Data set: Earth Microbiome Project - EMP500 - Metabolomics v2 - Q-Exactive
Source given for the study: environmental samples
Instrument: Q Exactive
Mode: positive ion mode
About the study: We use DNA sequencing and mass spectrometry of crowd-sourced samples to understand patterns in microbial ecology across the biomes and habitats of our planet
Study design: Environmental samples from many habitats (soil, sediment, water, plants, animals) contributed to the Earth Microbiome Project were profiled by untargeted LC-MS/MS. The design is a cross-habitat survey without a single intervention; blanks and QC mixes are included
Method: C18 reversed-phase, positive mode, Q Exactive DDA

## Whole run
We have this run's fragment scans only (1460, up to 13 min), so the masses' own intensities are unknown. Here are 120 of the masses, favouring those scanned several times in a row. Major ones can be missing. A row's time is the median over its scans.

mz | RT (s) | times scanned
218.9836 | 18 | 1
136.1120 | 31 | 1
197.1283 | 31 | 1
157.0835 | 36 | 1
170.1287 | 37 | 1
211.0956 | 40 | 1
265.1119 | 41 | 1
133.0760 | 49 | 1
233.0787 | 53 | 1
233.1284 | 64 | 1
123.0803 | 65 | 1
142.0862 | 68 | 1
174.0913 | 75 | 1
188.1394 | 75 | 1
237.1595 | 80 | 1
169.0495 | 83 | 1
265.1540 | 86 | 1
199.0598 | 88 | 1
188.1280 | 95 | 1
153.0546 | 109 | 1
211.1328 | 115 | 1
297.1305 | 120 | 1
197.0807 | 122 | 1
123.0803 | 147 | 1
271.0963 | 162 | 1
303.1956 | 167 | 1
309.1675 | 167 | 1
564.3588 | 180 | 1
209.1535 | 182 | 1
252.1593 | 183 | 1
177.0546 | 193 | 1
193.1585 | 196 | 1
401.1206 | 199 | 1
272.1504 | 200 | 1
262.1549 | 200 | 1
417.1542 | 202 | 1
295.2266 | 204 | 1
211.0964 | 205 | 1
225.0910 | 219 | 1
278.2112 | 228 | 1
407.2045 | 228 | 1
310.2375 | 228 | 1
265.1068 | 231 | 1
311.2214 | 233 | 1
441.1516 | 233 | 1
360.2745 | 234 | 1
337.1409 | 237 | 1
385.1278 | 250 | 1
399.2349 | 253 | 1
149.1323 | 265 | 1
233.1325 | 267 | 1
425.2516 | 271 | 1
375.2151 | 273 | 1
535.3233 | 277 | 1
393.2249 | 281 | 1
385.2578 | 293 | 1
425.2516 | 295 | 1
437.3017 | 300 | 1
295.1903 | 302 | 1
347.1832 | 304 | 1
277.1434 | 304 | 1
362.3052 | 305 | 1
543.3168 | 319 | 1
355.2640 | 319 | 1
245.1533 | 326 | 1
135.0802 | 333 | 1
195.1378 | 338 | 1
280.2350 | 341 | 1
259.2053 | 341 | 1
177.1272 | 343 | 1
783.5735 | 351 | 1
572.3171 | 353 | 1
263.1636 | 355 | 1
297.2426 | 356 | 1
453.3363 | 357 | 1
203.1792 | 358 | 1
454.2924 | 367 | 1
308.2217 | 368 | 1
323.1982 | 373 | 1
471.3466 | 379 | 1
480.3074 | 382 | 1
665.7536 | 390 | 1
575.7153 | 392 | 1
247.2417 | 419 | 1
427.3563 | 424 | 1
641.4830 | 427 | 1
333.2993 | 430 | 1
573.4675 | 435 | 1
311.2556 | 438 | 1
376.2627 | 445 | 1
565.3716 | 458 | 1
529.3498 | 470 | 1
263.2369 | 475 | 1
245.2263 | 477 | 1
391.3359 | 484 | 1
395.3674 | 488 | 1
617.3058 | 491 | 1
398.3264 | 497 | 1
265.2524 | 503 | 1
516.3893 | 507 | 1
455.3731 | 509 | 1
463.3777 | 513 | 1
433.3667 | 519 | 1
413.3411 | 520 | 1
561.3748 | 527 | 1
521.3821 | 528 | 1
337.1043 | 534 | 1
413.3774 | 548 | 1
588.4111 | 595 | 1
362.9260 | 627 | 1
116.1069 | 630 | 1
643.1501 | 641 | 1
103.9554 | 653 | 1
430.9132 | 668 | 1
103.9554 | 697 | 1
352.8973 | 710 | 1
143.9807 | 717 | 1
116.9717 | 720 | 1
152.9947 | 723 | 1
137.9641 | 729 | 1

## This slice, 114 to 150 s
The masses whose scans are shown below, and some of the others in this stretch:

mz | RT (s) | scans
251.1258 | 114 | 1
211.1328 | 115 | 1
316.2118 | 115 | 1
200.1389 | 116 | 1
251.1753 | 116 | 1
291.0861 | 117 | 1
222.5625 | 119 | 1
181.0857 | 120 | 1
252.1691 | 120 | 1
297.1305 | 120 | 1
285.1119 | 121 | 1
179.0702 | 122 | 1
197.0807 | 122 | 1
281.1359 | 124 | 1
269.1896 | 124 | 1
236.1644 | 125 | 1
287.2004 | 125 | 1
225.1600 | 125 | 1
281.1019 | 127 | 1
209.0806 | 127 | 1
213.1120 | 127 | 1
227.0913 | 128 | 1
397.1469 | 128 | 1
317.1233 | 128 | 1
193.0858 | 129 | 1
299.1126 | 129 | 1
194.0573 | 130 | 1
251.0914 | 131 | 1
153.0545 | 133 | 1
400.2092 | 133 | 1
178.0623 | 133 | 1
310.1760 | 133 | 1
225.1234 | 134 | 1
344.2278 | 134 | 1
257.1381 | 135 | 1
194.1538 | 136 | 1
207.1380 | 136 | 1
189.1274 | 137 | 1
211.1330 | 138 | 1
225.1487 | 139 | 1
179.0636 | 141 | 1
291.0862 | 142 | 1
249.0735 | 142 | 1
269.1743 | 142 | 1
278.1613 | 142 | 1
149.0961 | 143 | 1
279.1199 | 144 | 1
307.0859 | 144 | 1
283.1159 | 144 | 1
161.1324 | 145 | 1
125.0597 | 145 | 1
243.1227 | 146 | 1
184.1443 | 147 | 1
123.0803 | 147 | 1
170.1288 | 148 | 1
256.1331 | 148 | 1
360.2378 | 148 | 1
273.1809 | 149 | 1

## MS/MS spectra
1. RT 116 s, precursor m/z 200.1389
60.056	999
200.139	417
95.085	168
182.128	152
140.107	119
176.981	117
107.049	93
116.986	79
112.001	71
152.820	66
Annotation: Ion formula C9H18N3O2+; adduct and structure open. Confidence 1.00.
Assigned peaks:
  95.085 C7H11+
  107.049 C7H7O+
  140.107 C8H14NO+ (loss of CH4N2O)
  182.128 C9H16N3O+ (loss of H2O)
  200.139 precursor

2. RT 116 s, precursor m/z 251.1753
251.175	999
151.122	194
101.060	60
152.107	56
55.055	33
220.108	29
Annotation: Ion C14H23N2O2+, likely [M+H]+ of C14H22N2O2; structure open. Confidence 0.73.
Assigned peaks:
  55.055 C4H7+
  101.060 C5H9O2+
  151.122 C9H15N2+
  152.107 C9H14NO+ (loss of C5H9NO)
  251.175 precursor

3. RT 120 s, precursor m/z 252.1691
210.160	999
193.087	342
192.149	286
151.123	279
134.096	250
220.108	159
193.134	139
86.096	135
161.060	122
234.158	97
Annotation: Precursor loses C2H4O2 to 192.149. Low-mass fragments fit 151.123 C9H15N2+, 134.096 C9H12N+, 86.096 C5H12N+. No formula scored well. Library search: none.

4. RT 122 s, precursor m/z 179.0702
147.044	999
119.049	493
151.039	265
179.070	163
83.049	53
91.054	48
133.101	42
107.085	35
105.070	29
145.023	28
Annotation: Ion formula C10H11O3+; adduct and structure open. Confidence 1.00. Class: Cinnamic acids and derivatives.
Assigned peaks:
  83.049 C5H7O+ (loss of C5H4O2)
  91.054 C7H7+ (loss of C3H4O3)
  119.049 C8H7O+ (loss of C2H4O2)
  147.044 C9H7O2+ (loss of CH4O)
  151.039 C8H7O3+ (loss of C2H4)
  179.070 precursor

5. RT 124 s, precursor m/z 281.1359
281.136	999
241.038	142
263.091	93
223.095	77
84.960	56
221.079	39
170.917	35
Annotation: Tentative composition C13H22NaO5+. Another ion of the same compound would help confirm this.

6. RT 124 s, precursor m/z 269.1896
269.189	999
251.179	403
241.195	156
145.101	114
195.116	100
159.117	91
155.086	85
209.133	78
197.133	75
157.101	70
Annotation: Precursor loses H2O to 251.179, CO to 241.195. Low-mass fragments fit 159.117 C12H15+, 157.101 C12H13+, 155.086 C12H11+, 145.101 C11H13+. No formula scored well. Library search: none.

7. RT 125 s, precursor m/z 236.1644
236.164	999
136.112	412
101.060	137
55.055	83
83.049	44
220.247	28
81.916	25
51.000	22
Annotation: Ion formula C14H22NO2+; adduct and structure open. Confidence 1.00.
Assigned peaks:
  55.055 C4H7+
  83.049 C5H7O+
  101.060 C5H9O2+
  136.112 C9H14N+
  236.164 precursor

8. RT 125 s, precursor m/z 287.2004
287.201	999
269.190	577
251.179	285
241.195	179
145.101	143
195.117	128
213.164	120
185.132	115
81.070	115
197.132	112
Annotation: Ion formula C19H27O2+; adduct and structure open. Confidence 1.00.
Structure candidates for C19H26O2 [M+H]+, most likely first:
  CC12CCC3C(CC=C4CCCCC43C)C1CC(=O)C2=O, p=0.06
  CC12CCC3C(CC=C4CCCC(=O)C43C)C1CCC2=O, p=0.04
  none of these, p=0.90
Assigned peaks:
  81.070 C6H9+
  145.101 C11H13+
  185.132 C14H17+
  197.132 C15H17+ (loss of C4H10O2)
  213.164 C16H21+ (loss of C3H6O2)
  241.195 C18H25+ (loss of CH2O2)
  251.179 C19H23+ (loss of 2 H2O)
  269.190 C19H25O+ (loss of H2O)
  287.201 precursor

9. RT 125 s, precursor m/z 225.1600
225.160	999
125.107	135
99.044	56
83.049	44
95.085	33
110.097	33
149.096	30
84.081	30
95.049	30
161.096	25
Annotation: Ion formula C12H21N2O2+; adduct and structure open. A better scan would help confirm this. Confidence 0.92.
Assigned peaks:
  83.049 C5H7O+
  84.081 C5H10N+
  95.049 C6H7O+
  95.085 C7H11+
  99.044 C5H7O2+
  110.097 C7H12N+
  125.107 C7H13N2+
  149.096 C10H13O+ (loss of C2H8N2O)
  161.096 C11H13O+
  225.160 precursor

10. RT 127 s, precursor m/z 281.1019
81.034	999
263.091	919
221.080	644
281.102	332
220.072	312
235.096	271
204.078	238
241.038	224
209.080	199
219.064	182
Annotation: Ion formula C14H17O6+; adduct and structure open. Confidence 0.99.
Assigned peaks:
  81.034 C5H5O+
  204.078 C12H12O3+•
  209.080 C11H13O4+ (loss of C3H4O2)
  219.064 C12H11O4+ (loss of C2H6O2)
  220.072 C12H12O4+•
  221.080 C12H13O4+ (loss of C2H4O2)
  235.096 C13H15O4+ (loss of CH2O2)
  263.091 C14H15O5+ (loss of H2O)
  281.102 precursor

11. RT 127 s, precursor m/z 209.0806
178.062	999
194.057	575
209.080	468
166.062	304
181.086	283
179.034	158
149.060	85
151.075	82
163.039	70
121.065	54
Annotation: Ion formula C11H13O4+; adduct and structure open. Confidence 0.99.
Assigned peaks:
  121.065 C8H9O+ (loss of C3H4O3)
  149.060 C9H9O2+ (loss of C2H4O2)
  151.075 C9H11O2+ (loss of C2H2O2)
  163.039 C9H7O3+ (loss of C2H6O)
  166.062 C9H10O3+•
  178.062 C10H10O3+•
  179.034 C9H7O4+ (loss of C2H6)
  181.086 C10H13O3+ (loss of CO)
  194.057 C10H10O4+•
  209.080 precursor

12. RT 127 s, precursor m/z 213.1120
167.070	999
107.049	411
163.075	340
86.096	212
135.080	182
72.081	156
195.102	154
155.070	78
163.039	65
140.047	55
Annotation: Ion C11H17O4+; neutral C11H16O4, RDBE 4; structure open.
Assigned peaks:
  107.049 C7H7O+
  135.080 C9H11O+ (loss of C2H6O3)
  155.070 C8H11O3+ (loss of C3H6O)
  163.075 C10H11O2+
  167.070 C9H11O3+ (loss of C2H6O)
  195.102 C11H15O3+ (loss of H2O)

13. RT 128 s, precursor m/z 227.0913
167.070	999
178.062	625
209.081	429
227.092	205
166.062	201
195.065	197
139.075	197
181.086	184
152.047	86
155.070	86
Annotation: Ion C11H15O5+, likely [M+H]+ of C11H14O5; structure open. Confidence 0.82.
Assigned peaks:
  139.075 C8H11O2+ (loss of C3H4O3)
  155.070 C8H11O3+ (loss of C3H4O2)
  166.062 C9H10O3+•
  167.070 C9H11O3+ (loss of C2H4O2)
  178.062 C10H10O3+•
  181.086 C10H13O3+ (loss of CH2O2)
  195.065 C10H11O4+ (loss of CH4O)
  209.081 C11H13O4+ (loss of H2O)
  227.092 precursor

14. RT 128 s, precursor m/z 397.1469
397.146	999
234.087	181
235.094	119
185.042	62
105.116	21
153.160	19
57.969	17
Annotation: Tentatively Dihydrosyringin, COc1cc(CCCO)cc(OC)c1OC1OC(CO)C(O)C(O)C1O or a related isomer (C17H26O9, [M+Na]+). Confidence 0.52. Class: Organooxygen compounds.
Assigned peaks:
  185.042 C6H10NaO5+
  234.087 C11H15NaO4+•
  235.094 C11H16NaO4+
  397.146 precursor

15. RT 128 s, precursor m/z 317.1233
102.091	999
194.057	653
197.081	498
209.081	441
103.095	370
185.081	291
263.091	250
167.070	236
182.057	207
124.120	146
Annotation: Ion C14H21O8+, likely [M+H]+ of C14H20O8; structure open. Confidence 0.95.
Assigned peaks:
  167.070 C9H11O3+
  182.057 C9H10O4+•
  185.081 C9H13O4+
  194.057 C10H10O4+•
  197.081 C10H13O4+
  209.081 C11H13O4+
  263.091 C14H15O5+ (loss of 3 H2O)

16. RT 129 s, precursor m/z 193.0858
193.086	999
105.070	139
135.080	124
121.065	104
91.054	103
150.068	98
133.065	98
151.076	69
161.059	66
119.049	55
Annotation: Ion formula C11H13O3+; adduct and structure open. Confidence 1.00.
Assigned peaks:
  91.054 C7H7+
  105.070 C8H9+ (loss of C3H4O3)
  119.049 C8H7O+ (loss of C3H6O2)
  121.065 C8H9O+ (loss of C3H4O2)
  133.065 C9H9O+ (loss of C2H4O2)
  135.080 C9H11O+ (loss of C2H2O2)
  150.068 C9H10O2+•
  151.076 C9H11O2+ (loss of C2H2O)
  161.059 C10H9O2+ (loss of CH4O)
  193.086 precursor

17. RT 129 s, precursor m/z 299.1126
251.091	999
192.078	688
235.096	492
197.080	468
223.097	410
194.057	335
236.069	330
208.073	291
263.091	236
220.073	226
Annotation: Ion formula C14H19O7+; adduct and structure open. Confidence 0.99.
Assigned peaks:
  192.078 C11H12O3+•
  194.057 C10H10O4+•
  197.080 C10H13O4+
  208.073 C11H12O4+•
  220.073 C12H12O4+•
  223.097 C12H15O4+ (loss of C2H4O3)
  235.096 C13H15O4+ (loss of CH2O2 + H2O)
  236.069 C12H12O5+•
  251.091 C13H15O5+ (loss of CH4O2)
  263.091 C14H15O5+ (loss of 2 H2O)

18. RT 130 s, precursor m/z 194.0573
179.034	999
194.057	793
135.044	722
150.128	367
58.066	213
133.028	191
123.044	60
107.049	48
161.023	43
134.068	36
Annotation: Low-mass fragments fit 123.044 C7H7O2+, 58.066 C3H8N+. No formula scored well. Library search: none.

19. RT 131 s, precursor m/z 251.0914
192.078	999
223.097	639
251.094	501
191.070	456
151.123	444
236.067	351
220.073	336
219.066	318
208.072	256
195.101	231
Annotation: Ion formula C13H15O5+; adduct and structure open. Confidence 1.00.
Assigned peaks:
  191.070 C11H11O3+ (loss of C2H4O2)
  192.078 C11H12O3+•
  195.101 C11H15O3+ (loss of C2O2)
  208.072 C11H12O4+•
  219.066 C12H11O4+ (loss of CH4O)
  220.073 C12H12O4+•
  223.097 C12H15O4+ (loss of CO)
  236.067 C12H12O5+•
  251.094 precursor

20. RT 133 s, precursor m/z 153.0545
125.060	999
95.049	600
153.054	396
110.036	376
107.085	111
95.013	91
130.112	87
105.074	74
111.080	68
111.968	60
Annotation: Ion formula C8H9O3+; adduct and structure open. May be an in-source fragment. Confidence 1.00.
Assigned peaks:
  95.013 C5H3O2+ (loss of C3H6O)
  95.049 C6H7O+ (loss of C2H2O2)
  110.036 C6H6O2+•
  125.060 C7H9O2+ (loss of CO)
  153.054 precursor

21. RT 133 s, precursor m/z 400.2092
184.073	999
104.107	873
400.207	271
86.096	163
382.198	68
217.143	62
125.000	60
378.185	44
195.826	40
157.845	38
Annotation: A weak lead: LPC 8:0;O, C16H34NO8P, [M+H]+. Confidence 0.62.
Assigned peaks:
  86.096 C5H12N+
  104.107 C5H14NO+
  125.000 C2H6O4P+
  184.073 C5H15NO4P+
  217.143 C11H21O4+
  382.198 C16H33NO7P+ (loss of H2O)
  400.207 precursor

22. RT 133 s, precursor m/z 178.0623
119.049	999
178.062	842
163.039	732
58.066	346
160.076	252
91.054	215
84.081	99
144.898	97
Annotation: Likely calcium adduct ion: CaC4H14N2O3+. Confidence 0.57.

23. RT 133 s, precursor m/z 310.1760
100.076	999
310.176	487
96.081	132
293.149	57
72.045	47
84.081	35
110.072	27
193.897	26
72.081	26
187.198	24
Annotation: Tentative composition C15H24N3O4+. Confidence 0.66.
Structure candidates, most likely first:
  2-amino-4-methoxy-5-(3-morpholin-4-ylpropoxy)benzamide, COc1cc(N)c(C(N)=O)cc1OCCCN1CCOCC1 as [M+H]+, p=0.10
  2-[(2-morpholin-4-ylacetyl)amino]-3-phenylpropanoic acid, O=C(CN1CCOCC1)NC(Cc1ccccc1)C(=O)O as [M+NH4]+, p=0.09
  none of these, p=0.81
Assigned peaks:
  72.045 C3H6NO+
  96.081 C6H10N+
  100.076 C5H10NO+
  293.149 C15H21N2O4+ (loss of NH3)
  310.176 precursor

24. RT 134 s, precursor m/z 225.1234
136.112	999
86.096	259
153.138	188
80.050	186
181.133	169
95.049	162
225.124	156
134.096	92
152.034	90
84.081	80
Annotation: Ion C11H17N2O3+, likely [M+H]+ of C11H16N2O3; structure open. Confidence 0.92.
Structure candidates for C11H16N2O3 [M+H]+, most likely first:
  NCCCCCn1c(C=O)ccc1C(=O)O (in silico), p=0.12
  none of these, p=0.88
Assigned peaks:
  80.050 C5H6N+
  84.081 C5H10N+
  86.096 C5H12N+
  95.049 C6H7O+
  134.096 C9H12N+ (loss of C2H5NO3)
  136.112 C9H14N+ (loss of C2H3NO3)
  152.034 C7H6NO3+ (loss of C4H11N)
  153.138 C9H17N2+ (loss of C2O3)
  181.133 C10H17N2O+ (loss of CO2)
  225.124 precursor

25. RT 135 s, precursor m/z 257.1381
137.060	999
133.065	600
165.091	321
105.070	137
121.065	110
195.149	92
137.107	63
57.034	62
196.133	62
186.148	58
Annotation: Tentatively 2-[4-(3-Hydroxypropyl)-2-methoxyphenoxy]-1,3-propanediol, COc1cc(CCCO)ccc1OC(CO)CO (C13H20O5, [M+H]+). Confidence 0.63.
Structure candidates for C13H20O5 [M+H]+, most likely first:
  2-[4-(3-Hydroxypropyl)-2-methoxyphenoxy]-1,3-propanediol, COc1cc(CCCO)ccc1OC(CO)CO, p=0.63
  none of these, p=0.37
Assigned peaks:
  57.034 C3H5O+
  105.070 C8H9+
  121.065 C8H9O+
  133.065 C9H9O+
  137.060 C8H9O2+
  165.091 C10H13O2+ (loss of C3H8O3)

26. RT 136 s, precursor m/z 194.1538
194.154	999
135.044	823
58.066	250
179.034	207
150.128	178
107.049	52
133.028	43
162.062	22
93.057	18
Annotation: Tentative composition C12H20NO+.

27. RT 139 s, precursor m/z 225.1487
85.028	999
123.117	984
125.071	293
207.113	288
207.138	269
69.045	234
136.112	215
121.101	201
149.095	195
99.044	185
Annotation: Ion formula C13H21O3+; adduct and structure open. Confidence 0.94.
Structure candidates for C13H20O3 [M+H]+, most likely first:
  CC(=O)CC(=O)C1=C(C)CC(O)CC1(C)C, p=0.10
  none of these, p=0.90
Assigned peaks:
  85.028 C4H5O2+
  99.044 C5H7O2+
  121.101 C9H13+
  123.117 C9H15+
  149.095 C10H13O+ (loss of C3H8O2)
  207.138 C13H19O2+ (loss of H2O)

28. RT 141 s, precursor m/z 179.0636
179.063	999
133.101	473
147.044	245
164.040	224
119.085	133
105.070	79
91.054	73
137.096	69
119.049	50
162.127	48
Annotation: Low-mass fragments fit 119.085 C9H11+, 105.070 C8H9+, 91.054 C7H7+. Often a marker: 91.054 (benzyl or tropylium); isomers are possible. No formula scored well. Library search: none.

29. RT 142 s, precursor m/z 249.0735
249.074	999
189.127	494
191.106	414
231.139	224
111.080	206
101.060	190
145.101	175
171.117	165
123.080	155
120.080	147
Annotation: Low-mass fragments fit 145.101 C11H13+, 123.080 C8H11O+, 111.080 C7H11O+, 101.060 C5H9O2+. No formula scored well. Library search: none.

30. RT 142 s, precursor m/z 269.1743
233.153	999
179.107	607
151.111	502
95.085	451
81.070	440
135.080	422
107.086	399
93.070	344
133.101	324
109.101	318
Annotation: Ion C15H25O4+, likely [M+H]+ of C15H24O4; structure open. Confidence 0.86.
Structure candidates for C15H24O4 [M+H]+, most likely first:
  Deoxydihydro-artemisinin, CC1CCC2C(C)C(O)OC3OC4(C)CCC1C32O4, p=0.10
  CC1CCC2C(C)COC3OC4(C)CCC1C32OO4, p=0.03
  none of these, p=0.87
Assigned peaks:
  81.070 C6H9+
  93.070 C7H9+
  95.085 C7H11+
  107.086 C8H11+
  109.101 C8H13+
  133.101 C10H13+
  135.080 C9H11O+
  151.111 C10H15O+
  179.107 C11H15O2+ (loss of C4H10O2)
  233.153 C15H21O2+ (loss of 2 H2O)

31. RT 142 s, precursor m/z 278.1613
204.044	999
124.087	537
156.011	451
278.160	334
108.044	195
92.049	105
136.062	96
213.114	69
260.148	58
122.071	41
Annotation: Low-mass fragments fit 136.062 C5H6N5+, 124.087 C6H10N3+, 92.049 C6H6N+. No formula scored well. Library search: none.

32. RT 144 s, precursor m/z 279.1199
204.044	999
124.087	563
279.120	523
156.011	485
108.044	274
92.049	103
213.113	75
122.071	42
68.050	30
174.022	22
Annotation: Tentative composition C13H20NaO5+. Another ion of the same compound would help confirm this.

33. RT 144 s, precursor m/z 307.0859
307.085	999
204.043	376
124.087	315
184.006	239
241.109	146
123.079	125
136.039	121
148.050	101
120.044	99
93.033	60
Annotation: Likely Cc1cc(C)nc(NS(=O)(=O)c2ccc(NC=O)cc2)n1 (C13H14N4O3S, [M+H]+). Confidence 0.72.
Structure candidates for C13H14N4O3S [M+H]+, most likely first:
  Cc1cc(C)nc(NS(=O)(=O)c2ccc(NC=O)cc2)n1, p=0.72
  none of these, p=0.28
Assigned peaks:
  93.033 C6H5O+
  120.044 C7H6NO+ (*c1ccc(NC=O)cc1)
  123.079 C6H9N3+•
  124.087 C6H10N3+ (*Nc1nc(C)cc(C)n1)
  136.039 C7H6NO2+
  148.050 C7H6N3O+
  184.006 C7H6NO3S+ (*S(=O)(=O)c1ccc(NC=O)cc1)
  204.043 C6H10N3O3S+
  241.109 C13H13N4O+ (loss of H2O2S)
  307.085 precursor

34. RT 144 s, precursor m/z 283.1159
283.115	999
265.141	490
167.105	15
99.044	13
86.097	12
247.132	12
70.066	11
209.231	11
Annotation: Tentative composition C12H20NaO6+. A better scan would help confirm this.

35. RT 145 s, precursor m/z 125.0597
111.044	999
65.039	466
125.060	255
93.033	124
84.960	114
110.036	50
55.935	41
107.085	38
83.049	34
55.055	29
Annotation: Likely Guaiacol, COc1ccccc1O (C7H8O2, [M+H]+). Confidence 0.86. Class: Phenols.
Structure candidates for C7H8O2 [M+H]+, most likely first:
  Guaiacol, COc1ccccc1O, p=0.86
  methyl cyclopenta-1,4-diene-1-carboxylate, COC(=O)C1=CCC=C1, p=0.06
  none of these, p=0.08
Assigned peaks:
  65.039 C5H5+ (loss of C2H4O2)
  93.033 C6H5O+ (loss of CH4O)
  111.044 C6H7O2+ (loss of CH2)
  125.060 precursor

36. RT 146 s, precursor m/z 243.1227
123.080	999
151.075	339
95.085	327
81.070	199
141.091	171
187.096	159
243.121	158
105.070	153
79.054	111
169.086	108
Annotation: Ion formula C12H19O5+; adduct and structure open. Confidence 0.99.
Assigned peaks:
  79.054 C6H7+
  81.070 C6H9+
  95.085 C7H11+
  105.070 C8H9+
  123.080 C8H11O+
  141.091 C8H13O2+
  151.075 C9H11O2+ (loss of C3H8O3)
  169.086 C9H13O3+ (loss of C3H6O2)
  187.096 C9H15O4+ (loss of C3H4O)
  243.121 precursor

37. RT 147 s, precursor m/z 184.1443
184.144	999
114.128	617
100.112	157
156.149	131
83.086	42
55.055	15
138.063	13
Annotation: Ion C9H18N3O+, likely [M+H]+ of C9H17N3O; structure open. Confidence 0.88.
Structure candidates for C9H17N3O [M+H]+, most likely first:
  CCCCCC1C(=O)N=C(N)N1C (in silico), p=0.16
  none of these, p=0.84
Assigned peaks:
  83.086 C6H11+
  100.112 C6H14N+ (loss of C3H4N2O)
  114.128 C7H16N+ (loss of C2H2N2O)
  156.149 C8H18N3+ (loss of CO)
  184.144 precursor

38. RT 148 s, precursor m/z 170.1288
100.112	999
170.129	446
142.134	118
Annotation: Ion C8H16N3O+, likely [M+H]+ of C8H15N3O; structure open. Confidence 0.99.
Structure candidates for C8H15N3O [M+H]+, most likely first:
  2-amino-4-pentyl-1,4-dihydroimidazol-5-one, CCCCCC1N=C(N)NC1=O, p=0.49
  2-amino-4-methyl-4-(2-methylpropyl)-1H-imidazol-5-one, CC(C)CC1(C)N=C(N)NC1=O, p=0.04
  none of these, p=0.47
Assigned peaks:
  100.112 C6H14N+ (loss of C2H2N2O)
  142.134 C7H16N3+ (loss of CO)
  170.129 precursor

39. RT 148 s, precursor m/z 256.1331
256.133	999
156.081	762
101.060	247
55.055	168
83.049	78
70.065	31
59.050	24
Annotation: Ion C16H18NO2+, likely [M]+ of C16H18NO2; structure open. Confidence 0.95. Class: Pyridines and derivatives.
Structure candidates for C16H18NO2 [M]+, most likely first:
  O=C(O)CCCC[n+]1ccc(-c2ccccc2)cc1 (in silico), p=0.18
  O=C(O)CCCC[n+]1cccc(-c2ccccc2)c1 (in silico), p=0.03
  none of these, p=0.79
Assigned peaks:
  55.055 C4H7+
  70.065 C4H8N+
  83.049 C5H7O+
  101.060 C5H9O2+
  156.081 C11H10N+
  256.133 precursor

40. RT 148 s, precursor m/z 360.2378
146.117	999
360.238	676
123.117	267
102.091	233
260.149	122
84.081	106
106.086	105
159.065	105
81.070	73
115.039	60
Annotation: Ion C18H34NO6+, likely [M+H]+ of C18H33NO6; structure open. Confidence 0.97.
Structure candidates for C18H33NO6 [M+H]+, most likely first:
  COC(=O)CCC(=O)OC1CC(C)(C)N(OCC(C)(C)O)C(C)(C)C1, p=0.04
  CC(C)(O)CON1C(C)(C)CC(OC(=O)CCCC(=O)O)CC1(C)C, p=0.03
  CC1(C)CC(O)CC(C)(C)N1CCOCCOC(=O)CCCC(=O)O (in silico), p=0.03
  none of these, p=0.90
Assigned peaks:
  81.070 C6H9+
  84.081 C5H10N+
  102.091 C5H12NO+
  106.086 C4H12NO2+
  115.039 C5H7O3+
  123.117 C9H15+
  146.117 C7H16NO2+
  159.065 C7H11O4+
  260.149 C12H22NO5+
  360.238 precursor

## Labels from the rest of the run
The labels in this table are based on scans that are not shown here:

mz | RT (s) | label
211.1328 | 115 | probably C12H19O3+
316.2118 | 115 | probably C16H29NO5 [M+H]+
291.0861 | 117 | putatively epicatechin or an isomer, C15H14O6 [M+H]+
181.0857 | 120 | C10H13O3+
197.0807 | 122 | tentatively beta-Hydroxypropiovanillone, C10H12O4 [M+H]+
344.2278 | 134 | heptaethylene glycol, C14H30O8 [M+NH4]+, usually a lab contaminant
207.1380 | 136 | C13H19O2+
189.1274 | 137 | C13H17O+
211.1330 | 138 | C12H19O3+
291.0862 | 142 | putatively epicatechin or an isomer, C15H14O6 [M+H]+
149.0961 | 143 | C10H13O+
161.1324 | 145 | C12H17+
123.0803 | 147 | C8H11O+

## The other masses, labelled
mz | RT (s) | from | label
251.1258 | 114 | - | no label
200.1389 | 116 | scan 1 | C9H18N3O2+
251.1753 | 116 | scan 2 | probably C14H22N2O2 [M+H]+
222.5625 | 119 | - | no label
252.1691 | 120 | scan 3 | no label
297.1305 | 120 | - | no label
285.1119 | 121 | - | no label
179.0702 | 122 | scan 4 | C10H11O3+
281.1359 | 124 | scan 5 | tentatively C13H22NaO5+
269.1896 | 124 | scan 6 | no label
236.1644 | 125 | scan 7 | C14H22NO2+
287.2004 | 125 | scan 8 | C19H27O2+
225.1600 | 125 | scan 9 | probably C12H21N2O2+
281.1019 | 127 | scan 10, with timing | probably [M+H-2H2O]+ of the molecule that gives 317.1233 (C14H20O8)
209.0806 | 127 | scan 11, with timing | probably [M+H-H2O]+ of the molecule that gives 227.0913 (C11H14O5)
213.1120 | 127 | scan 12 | C11H17O4+
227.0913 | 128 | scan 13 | probably C11H14O5 [M+H]+
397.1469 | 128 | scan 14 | tentatively Dihydrosyringin or an isomer, C17H26O9 [M+Na]+
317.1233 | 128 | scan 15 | probably C14H20O8 [M+H]+
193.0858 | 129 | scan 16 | C11H13O3+
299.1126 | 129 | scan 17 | C14H19O7+
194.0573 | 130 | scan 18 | no label
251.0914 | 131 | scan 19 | C13H15O5+
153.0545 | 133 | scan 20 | C8H9O3+
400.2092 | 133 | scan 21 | tentatively LPC 8:0;O, C16H34NO8P [M+H]+
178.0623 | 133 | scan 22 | probably a calcium adduct ion
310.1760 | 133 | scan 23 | tentatively C15H24N3O4+
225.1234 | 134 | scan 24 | probably C11H16N2O3 [M+H]+
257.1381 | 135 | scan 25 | tentatively 2-[4-(3-Hydroxypropyl)-2-methoxyphenoxy]-1,3-propanediol, C13H20O5 [M+H]+
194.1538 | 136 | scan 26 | tentatively C12H20NO+
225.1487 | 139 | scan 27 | C13H21O3+
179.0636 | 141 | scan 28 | no label
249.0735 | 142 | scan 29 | no label
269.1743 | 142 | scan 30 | probably C15H24O4 [M+H]+
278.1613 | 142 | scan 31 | no label
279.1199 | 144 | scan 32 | tentatively C13H20NaO5+
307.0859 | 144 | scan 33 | likely Cc1cc(C)nc(NS(=O)(=O)c2ccc(NC=O)cc2)n1, C13H14N4O3S [M+H]+
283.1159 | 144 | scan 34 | tentatively C12H20NaO6+
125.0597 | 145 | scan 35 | likely Guaiacol, C7H8O2 [M+H]+
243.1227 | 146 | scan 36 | C12H19O5+
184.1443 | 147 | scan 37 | probably C9H17N3O [M+H]+
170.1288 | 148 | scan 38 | probably C8H15N3O [M+H]+
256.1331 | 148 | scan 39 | probably C16H18NO2 [M]+
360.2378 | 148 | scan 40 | probably C18H33NO6 [M+H]+
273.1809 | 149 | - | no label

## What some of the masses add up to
- At 128 s, 2 masses probably come from one molecule, C11H14O5: 227.0913 [M+H]+ and 209.0806 [M+H-H2O]+.
- At 128 s, 2 masses probably come from one molecule, C14H20O8: 317.1233 [M+H]+ and 281.1019 [M+H-2H2O]+.